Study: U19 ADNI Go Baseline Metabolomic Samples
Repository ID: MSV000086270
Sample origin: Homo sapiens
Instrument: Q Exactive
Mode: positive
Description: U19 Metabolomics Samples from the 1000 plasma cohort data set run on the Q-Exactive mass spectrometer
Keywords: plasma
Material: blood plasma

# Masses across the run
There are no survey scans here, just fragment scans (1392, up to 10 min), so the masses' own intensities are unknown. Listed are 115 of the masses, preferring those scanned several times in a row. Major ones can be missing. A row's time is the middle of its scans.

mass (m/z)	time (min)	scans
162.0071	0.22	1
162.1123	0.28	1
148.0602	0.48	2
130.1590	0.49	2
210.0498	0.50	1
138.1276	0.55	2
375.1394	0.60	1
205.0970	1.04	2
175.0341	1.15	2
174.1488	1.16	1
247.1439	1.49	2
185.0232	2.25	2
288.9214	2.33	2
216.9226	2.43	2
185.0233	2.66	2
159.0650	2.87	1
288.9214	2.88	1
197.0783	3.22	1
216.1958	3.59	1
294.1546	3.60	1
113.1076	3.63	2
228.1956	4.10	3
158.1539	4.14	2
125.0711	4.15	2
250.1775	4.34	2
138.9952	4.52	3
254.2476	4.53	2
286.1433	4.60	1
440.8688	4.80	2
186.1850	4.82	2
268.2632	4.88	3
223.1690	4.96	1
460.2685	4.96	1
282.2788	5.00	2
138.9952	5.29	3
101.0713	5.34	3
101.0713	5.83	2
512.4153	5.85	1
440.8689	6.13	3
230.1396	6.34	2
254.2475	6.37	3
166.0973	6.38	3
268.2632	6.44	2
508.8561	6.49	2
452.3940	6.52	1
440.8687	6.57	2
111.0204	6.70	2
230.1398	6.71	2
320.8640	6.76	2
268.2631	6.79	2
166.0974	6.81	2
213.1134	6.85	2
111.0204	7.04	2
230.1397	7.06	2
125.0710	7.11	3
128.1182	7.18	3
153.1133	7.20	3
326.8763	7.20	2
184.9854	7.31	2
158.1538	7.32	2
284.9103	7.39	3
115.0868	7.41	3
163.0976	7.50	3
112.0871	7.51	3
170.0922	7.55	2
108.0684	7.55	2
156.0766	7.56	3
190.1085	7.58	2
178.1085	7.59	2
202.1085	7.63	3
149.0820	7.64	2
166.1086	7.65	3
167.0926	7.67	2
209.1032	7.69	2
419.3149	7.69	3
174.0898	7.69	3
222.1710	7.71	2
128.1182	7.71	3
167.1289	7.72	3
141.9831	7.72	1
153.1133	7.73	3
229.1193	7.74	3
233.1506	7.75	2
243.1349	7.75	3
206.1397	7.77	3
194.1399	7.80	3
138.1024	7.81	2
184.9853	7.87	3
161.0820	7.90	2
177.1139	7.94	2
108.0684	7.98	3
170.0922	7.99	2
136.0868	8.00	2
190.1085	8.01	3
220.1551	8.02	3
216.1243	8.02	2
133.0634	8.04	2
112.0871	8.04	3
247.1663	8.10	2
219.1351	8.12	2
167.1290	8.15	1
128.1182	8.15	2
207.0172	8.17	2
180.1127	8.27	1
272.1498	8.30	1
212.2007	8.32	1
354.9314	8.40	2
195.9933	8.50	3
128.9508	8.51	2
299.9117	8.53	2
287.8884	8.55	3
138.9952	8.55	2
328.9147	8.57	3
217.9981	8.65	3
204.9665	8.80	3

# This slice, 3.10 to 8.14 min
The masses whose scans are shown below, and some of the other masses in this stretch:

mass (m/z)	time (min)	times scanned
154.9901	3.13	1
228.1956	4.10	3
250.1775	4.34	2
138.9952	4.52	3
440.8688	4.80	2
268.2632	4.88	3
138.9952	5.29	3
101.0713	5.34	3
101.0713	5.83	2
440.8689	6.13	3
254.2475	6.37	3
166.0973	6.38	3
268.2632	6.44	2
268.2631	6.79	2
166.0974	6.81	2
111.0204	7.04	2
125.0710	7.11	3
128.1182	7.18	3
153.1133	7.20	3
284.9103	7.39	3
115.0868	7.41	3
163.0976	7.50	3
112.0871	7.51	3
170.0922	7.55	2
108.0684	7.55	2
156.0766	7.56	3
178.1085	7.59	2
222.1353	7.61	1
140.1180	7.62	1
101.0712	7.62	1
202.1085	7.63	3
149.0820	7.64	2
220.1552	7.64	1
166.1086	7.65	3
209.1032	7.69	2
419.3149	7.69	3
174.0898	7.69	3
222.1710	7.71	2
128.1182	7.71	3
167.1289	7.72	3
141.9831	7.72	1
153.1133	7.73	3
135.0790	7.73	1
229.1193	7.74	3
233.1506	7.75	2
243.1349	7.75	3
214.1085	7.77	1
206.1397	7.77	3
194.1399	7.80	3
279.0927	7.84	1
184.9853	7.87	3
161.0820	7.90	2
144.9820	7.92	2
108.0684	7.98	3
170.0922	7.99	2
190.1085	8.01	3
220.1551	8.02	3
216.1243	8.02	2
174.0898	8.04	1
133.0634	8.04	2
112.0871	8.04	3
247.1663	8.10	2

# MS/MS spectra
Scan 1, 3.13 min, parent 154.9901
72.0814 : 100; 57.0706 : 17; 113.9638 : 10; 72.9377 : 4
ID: Reads as iron adduct ion (FeC4H7N2O+). A better scan would help confirm this.

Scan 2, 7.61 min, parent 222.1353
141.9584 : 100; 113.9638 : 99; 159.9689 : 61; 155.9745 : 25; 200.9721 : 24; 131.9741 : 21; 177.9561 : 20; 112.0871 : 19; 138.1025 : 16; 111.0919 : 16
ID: Tentative composition C10H16N5O+. Another ion of the same compound would help confirm this. Much of the strong signal is not assigned to this ion.

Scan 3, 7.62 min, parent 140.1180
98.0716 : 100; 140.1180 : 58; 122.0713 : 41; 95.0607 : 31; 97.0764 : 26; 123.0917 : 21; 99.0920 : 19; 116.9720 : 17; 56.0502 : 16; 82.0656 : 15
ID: Ion C7H14N3+, likely [M+H]+ of C7H13N3; structure open.
Assigned peaks:
- 56.0502 = C3H6N+ (loss of C4H8N2)
- 82.0656 = C5H8N+ (loss of C2H6N2)
- 95.0607 = C5H7N2+ (loss of C2H7N)
- 97.0764 = C5H9N2+ (loss of C2H5N)
- 98.0716 = C4H8N3+ (loss of C3H6)
- 99.0920 = C5H11N2+ (loss of C2H3N)
- 123.0917 = C7H11N2+ (loss of NH3)
- 140.1180 = C7H14N3+ precursor

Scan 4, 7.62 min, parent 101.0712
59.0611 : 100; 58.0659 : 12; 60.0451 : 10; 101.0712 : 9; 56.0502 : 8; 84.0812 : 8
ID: Ion C4H9N2O+, likely [M+H]+ of C4H8N2O; structure open.
Assigned peaks:
- 56.0502 = C3H6N+ (loss of CH3NO)
- 58.0659 = C3H8N+ (loss of HNCO)
- 59.0611 = C2H7N2+ (loss of C2H2O)
- 60.0451 = C2H6NO+ (loss of C2H3N)
- 101.0712 = C4H9N2O+ precursor

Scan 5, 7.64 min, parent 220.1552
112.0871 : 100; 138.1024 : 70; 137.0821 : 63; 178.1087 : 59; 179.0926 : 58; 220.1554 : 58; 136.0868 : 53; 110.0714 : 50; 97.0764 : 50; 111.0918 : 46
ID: Tentative composition C11H18N5+.
Assigned peaks:
- 97.0764 = C5H9N2+ (loss of C6H9N3)
- 110.0714 = C5H8N3+ (loss of C6H10N2)
- 111.0918 = C6H11N2+ (loss of C5H7N3)
- 112.0871 = C5H10N3+ (loss of C6H8N2)
- 136.0868 = C7H10N3+ (loss of C4H8N2)
- 137.0821 = C6H9N4+ (loss of C5H9N)
- 138.1024 = C7H12N3+ (loss of C4H6N2)
- 178.1087 = C8H12N5+ (loss of C3H6)
- 220.1554 = C11H18N5+ precursor

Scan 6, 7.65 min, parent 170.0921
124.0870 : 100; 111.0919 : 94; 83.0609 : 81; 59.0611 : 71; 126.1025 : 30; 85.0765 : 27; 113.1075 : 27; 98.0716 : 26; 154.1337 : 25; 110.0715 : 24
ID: Ion C7H12N3O2+, likely [M+H]+ of C7H11N3O2; structure open.
Assigned peaks:
- 59.0611 = C2H7N2+ (loss of C5H5NO2)
- 83.0609 = C4H7N2+ (loss of C3H5NO2)
- 85.0765 = C4H9N2+ (loss of C3H3NO2)
- 98.0716 = C4H8N3+ (loss of C3H4O2)
- 110.0715 = C5H8N3+ (loss of C2H4O2)
- 111.0919 = C6H11N2+ (loss of CHNO2)
- 124.0870 = C6H10N3+ (loss of CH2O2)
- 126.1025 = C6H12N3+ (loss of CO2)
Chance of each structure:
- 1-Methyl-L-histidine, Cn1cnc(CC(N)C(=O)O)c1 as [M+H]+ 6%
- 3-methylhistidine, C[n+]1c[nH]cc1CC(N)C(=O)O as [M+H]+ 6%
- 2-(1H-imidazol-5-ylmethylamino)propanoic acid, CC(NCc1cnc[nH]1)C(=O)O as [M+H]+ 4%
- not listed 84%

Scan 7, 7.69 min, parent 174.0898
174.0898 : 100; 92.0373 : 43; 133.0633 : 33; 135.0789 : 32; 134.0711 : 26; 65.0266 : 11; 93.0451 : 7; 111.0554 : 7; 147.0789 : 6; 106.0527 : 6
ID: Neutral losses: HCN to 147.0789. By mass alone: 134.0711 C7H8N3+.

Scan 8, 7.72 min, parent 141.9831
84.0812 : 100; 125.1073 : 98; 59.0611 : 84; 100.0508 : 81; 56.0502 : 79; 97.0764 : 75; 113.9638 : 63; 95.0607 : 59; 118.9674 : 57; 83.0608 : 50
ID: Not annotated.

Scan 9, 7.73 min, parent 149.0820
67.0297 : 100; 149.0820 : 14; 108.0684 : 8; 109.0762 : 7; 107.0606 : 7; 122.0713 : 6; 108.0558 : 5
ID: Ion C7H9N4+, likely [M+H]+ of C7H8N4; structure open.
Assigned peaks:
- 67.0297 = C3H3N2+ (loss of C4H6N2)
- 107.0606 = C6H7N2+ (loss of CH2N2)
- 108.0558 = C5H6N3+ (loss of C2H3N)
- 109.0762 = C6H9N2+ (loss of CN2)
- 122.0713 = C6H8N3+ (loss of HCN)
- 149.0820 = C7H9N4+ precursor
Chance of each structure for C7H8N4 [M+H]+:
- (2,6-dimethylpyrimidin-4-yl)cyanamide, Cc1cc(NC#N)nc(C)n1 23%
- (4,6-Dimethylpyrimidin-2-yl)cyanamide, Cc1cc(C)nc(NC#N)n1 14%
- 5,7-dimethyl-[1,2,4]triazolo[1,5-a]pyrimidine, Cc1cc(C)n2ncnc2n1 10%
- not listed 53%

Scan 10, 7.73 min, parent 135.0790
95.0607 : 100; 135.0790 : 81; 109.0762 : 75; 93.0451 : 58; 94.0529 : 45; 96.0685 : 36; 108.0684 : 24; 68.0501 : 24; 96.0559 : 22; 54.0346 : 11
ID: Neutral losses: HCN to 108.0684. By mass alone: 96.0559 C4H6N3+, 95.0607 C5H7N2+, 93.0451 C5H5N2+.

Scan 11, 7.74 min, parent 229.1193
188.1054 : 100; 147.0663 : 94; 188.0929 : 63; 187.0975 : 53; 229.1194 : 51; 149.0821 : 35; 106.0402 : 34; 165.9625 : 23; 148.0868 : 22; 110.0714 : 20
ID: Tentative composition C11H13N6+. The call may need more than this one scan.
Assigned peaks:
- 106.0402 = C5H4N3+ (loss of C6H9N3)
- 110.0714 = C5H8N3+ (loss of C6H5N3)
- 147.0663 = C7H7N4+ (loss of C4H6N2)
- 148.0868 = C8H10N3+ (loss of C3H3N3)
- 149.0821 = C7H9N4+ (loss of C4H4N2)
- 187.0975 = C10H11N4+ (loss of CH2N2)
- 188.0929 = C9H10N5+ (loss of C2H3N)
- 188.1054 = C10H12N4+•
- 229.1194 = C11H13N6+ precursor

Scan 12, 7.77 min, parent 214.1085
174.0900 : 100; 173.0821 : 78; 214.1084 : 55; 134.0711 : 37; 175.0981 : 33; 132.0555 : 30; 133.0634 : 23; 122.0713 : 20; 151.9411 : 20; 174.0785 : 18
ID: Composition C11H12N5+; not identified further. A better scan would help confirm this.
Assigned peaks:
- 122.0713 = C6H8N3+ (loss of C5H4N2)
- 132.0555 = C7H6N3+ (loss of C4H6N2)
- 133.0634 = C7H7N3+•
- 134.0711 = C7H8N3+ (loss of C4H4N2)
- 173.0821 = C9H9N4+ (loss of C2H3N)
- 174.0900 = C9H10N4+•
- 175.0981 = C9H11N4+ (loss of C2HN)
- 214.1084 = C11H12N5+ precursor

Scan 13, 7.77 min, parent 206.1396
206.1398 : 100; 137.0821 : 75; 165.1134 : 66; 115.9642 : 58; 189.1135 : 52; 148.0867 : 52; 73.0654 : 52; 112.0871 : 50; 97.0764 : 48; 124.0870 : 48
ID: Tentative composition C10H16N5+.
Assigned peaks:
- 97.0764 = C5H9N2+ (loss of C5H7N3)
- 112.0871 = C5H10N3+ (loss of C5H6N2)
- 124.0870 = C6H10N3+ (loss of C4H6N2)
- 137.0821 = C6H9N4+ (loss of C4H7N)
- 148.0867 = C8H10N3+ (loss of C2H6N2)
- 165.1134 = C8H13N4+ (loss of C2H3N)
- 189.1135 = C10H13N4+ (loss of NH3)
- 206.1398 = C10H16N5+ precursor

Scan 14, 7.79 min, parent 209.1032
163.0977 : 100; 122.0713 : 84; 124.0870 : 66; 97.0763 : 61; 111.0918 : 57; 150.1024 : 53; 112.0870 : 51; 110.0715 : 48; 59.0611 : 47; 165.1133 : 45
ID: Tentative composition C9H13N4O2+.
Assigned peaks:
- 59.0611 = C2H7N2+ (loss of C7H6N2O2)
- 97.0763 = C5H9N2+ (loss of C4H4N2O2)
- 110.0715 = C5H8N3+ (loss of C4H5NO2)
- 111.0918 = C6H11N2+ (loss of C3H2N2O2)
- 112.0870 = C5H10N3+ (loss of C4H3NO2)
- 122.0713 = C6H8N3+ (loss of C3H5NO2)
- 124.0870 = C6H10N3+ (loss of C3H3NO2)
- 150.1024 = C8H12N3+ (loss of CHNO2)
- 163.0977 = C8H11N4+ (loss of CH2O2)
- 165.1133 = C8H13N4+ (loss of CO2)

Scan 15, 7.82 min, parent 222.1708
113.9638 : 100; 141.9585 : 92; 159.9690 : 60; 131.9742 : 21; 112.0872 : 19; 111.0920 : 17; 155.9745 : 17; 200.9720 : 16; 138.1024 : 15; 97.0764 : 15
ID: Tentative composition C11H20N5+. The call may need more than this one scan. Much of the strong signal is not assigned to this ion.

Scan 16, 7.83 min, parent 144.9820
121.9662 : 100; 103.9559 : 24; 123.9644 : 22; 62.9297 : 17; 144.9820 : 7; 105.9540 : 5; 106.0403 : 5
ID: Reads as inorganic or metal-containing ion.

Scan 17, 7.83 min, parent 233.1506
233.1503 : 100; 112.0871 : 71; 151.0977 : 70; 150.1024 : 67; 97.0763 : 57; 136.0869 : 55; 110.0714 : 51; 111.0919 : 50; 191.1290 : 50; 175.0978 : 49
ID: Composition C11H17N6+; not identified further. A better scan would help confirm this.
Assigned peaks:
- 97.0763 = C5H9N2+ (loss of C6H8N4)
- 110.0714 = C5H8N3+ (loss of C6H9N3)
- 111.0919 = C6H11N2+ (loss of C5H6N4)
- 112.0871 = C5H10N3+ (loss of C6H7N3)
- 136.0869 = C7H10N3+ (loss of C4H7N3)
- 150.1024 = C8H12N3+ (loss of C3H5N3)
- 151.0977 = C7H11N4+ (loss of C4H6N2)
- 175.0978 = C9H11N4+ (loss of C2H6N2)
- 191.1290 = C10H15N4+ (loss of CH2N2)
- 233.1503 = C11H17N6+ precursor

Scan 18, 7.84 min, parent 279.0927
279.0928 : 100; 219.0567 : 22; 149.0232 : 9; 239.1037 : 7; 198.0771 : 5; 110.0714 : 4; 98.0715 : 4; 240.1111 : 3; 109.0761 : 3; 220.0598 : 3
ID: Composition C18H16OP+; not identified further. A better scan would help confirm this.

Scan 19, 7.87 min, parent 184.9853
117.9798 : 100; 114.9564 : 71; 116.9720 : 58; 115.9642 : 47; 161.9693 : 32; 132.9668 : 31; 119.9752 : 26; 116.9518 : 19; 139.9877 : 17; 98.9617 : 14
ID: Reads as inorganic or metal-containing ion. A better scan would help confirm this.

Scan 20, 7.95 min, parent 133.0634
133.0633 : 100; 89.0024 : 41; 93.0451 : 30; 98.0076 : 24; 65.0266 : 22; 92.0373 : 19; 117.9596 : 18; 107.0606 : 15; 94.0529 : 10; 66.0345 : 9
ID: By mass alone: 93.0451 C5H5N2+.

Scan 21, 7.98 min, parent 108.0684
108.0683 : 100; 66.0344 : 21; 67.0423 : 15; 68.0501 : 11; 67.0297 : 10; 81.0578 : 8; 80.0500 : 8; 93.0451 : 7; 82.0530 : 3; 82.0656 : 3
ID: Neutral losses: HCN to 81.0578. By mass alone: 93.0451 C5H5N2+, 80.0500 C5H6N+.

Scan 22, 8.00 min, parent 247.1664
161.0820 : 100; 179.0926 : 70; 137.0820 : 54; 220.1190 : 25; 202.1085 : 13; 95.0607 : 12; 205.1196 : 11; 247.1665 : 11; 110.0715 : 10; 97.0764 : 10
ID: Tentative composition C12H19N6+. Another ion of the same compound would help confirm this.
Assigned peaks:
- 95.0607 = C5H7N2+ (loss of C7H12N4)
- 97.0764 = C5H9N2+ (loss of C7H10N4)
- 110.0715 = C5H8N3+ (loss of C7H11N3)
- 137.0820 = C6H9N4+ (loss of C6H10N2)
- 161.0820 = C8H9N4+ (loss of C4H10N2)
- 202.1085 = C10H12N5+ (loss of C2H7N)
- 205.1196 = C9H13N6+ (loss of C3H6)
- 247.1665 = C12H19N6+ precursor

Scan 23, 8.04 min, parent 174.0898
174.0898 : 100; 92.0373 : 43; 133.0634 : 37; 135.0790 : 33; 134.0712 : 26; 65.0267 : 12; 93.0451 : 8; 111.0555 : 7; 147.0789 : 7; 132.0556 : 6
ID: Neutral losses: HCN to 147.0789. By mass alone: 134.0712 C7H8N3+, 132.0556 C7H6N3+.

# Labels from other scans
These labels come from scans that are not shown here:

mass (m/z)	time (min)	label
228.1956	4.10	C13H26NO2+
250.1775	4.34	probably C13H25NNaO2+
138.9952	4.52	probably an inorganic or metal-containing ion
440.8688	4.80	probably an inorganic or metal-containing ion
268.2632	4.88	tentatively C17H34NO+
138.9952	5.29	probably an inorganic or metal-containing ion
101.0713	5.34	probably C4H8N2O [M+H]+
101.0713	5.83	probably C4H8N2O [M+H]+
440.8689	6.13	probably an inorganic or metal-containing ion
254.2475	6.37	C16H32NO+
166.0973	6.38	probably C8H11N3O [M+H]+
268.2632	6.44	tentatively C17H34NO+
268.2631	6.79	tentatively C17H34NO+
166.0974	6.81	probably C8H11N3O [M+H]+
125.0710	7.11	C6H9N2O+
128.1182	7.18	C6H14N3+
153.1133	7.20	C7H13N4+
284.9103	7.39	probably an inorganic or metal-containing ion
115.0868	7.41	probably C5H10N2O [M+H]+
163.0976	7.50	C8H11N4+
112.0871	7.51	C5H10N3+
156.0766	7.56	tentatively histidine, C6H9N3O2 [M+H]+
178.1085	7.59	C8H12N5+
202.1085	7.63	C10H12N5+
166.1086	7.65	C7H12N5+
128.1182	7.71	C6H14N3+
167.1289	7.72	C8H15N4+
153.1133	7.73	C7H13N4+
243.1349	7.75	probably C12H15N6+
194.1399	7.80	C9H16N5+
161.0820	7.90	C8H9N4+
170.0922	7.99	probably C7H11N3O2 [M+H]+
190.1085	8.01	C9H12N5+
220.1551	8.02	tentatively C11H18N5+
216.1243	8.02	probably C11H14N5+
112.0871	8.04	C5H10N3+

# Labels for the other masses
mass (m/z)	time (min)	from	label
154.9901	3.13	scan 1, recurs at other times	probably an iron adduct ion (perhaps background, or a peak's tail)
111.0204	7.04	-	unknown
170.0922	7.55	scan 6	probably C7H11N3O2 [M+H]+
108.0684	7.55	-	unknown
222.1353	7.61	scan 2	tentatively C10H16N5O+ (the spectrum may be mixed)
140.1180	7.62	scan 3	probably C7H13N3 [M+H]+
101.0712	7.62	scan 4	probably C4H8N2O [M+H]+
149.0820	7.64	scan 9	probably C7H8N4 [M+H]+
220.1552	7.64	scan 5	tentatively C11H18N5+
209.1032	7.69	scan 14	tentatively C9H13N4O2+
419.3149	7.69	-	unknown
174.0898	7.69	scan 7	unknown
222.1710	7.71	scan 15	tentatively C11H20N5+ (the spectrum may be mixed)
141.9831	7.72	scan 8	unknown
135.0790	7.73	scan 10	unknown
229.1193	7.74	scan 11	tentatively C11H13N6+
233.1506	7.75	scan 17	probably C11H17N6+
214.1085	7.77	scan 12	probably C11H12N5+
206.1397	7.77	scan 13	tentatively C10H16N5+
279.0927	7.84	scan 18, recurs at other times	probably C18H16OP+ (perhaps background, or a peak's tail)
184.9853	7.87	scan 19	probably an inorganic or metal-containing ion
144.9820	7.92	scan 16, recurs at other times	probably an inorganic or metal-containing ion (perhaps background, or a peak's tail)
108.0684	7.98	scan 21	unknown
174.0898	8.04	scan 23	unknown
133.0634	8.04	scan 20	unknown
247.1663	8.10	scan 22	tentatively C12H19N6+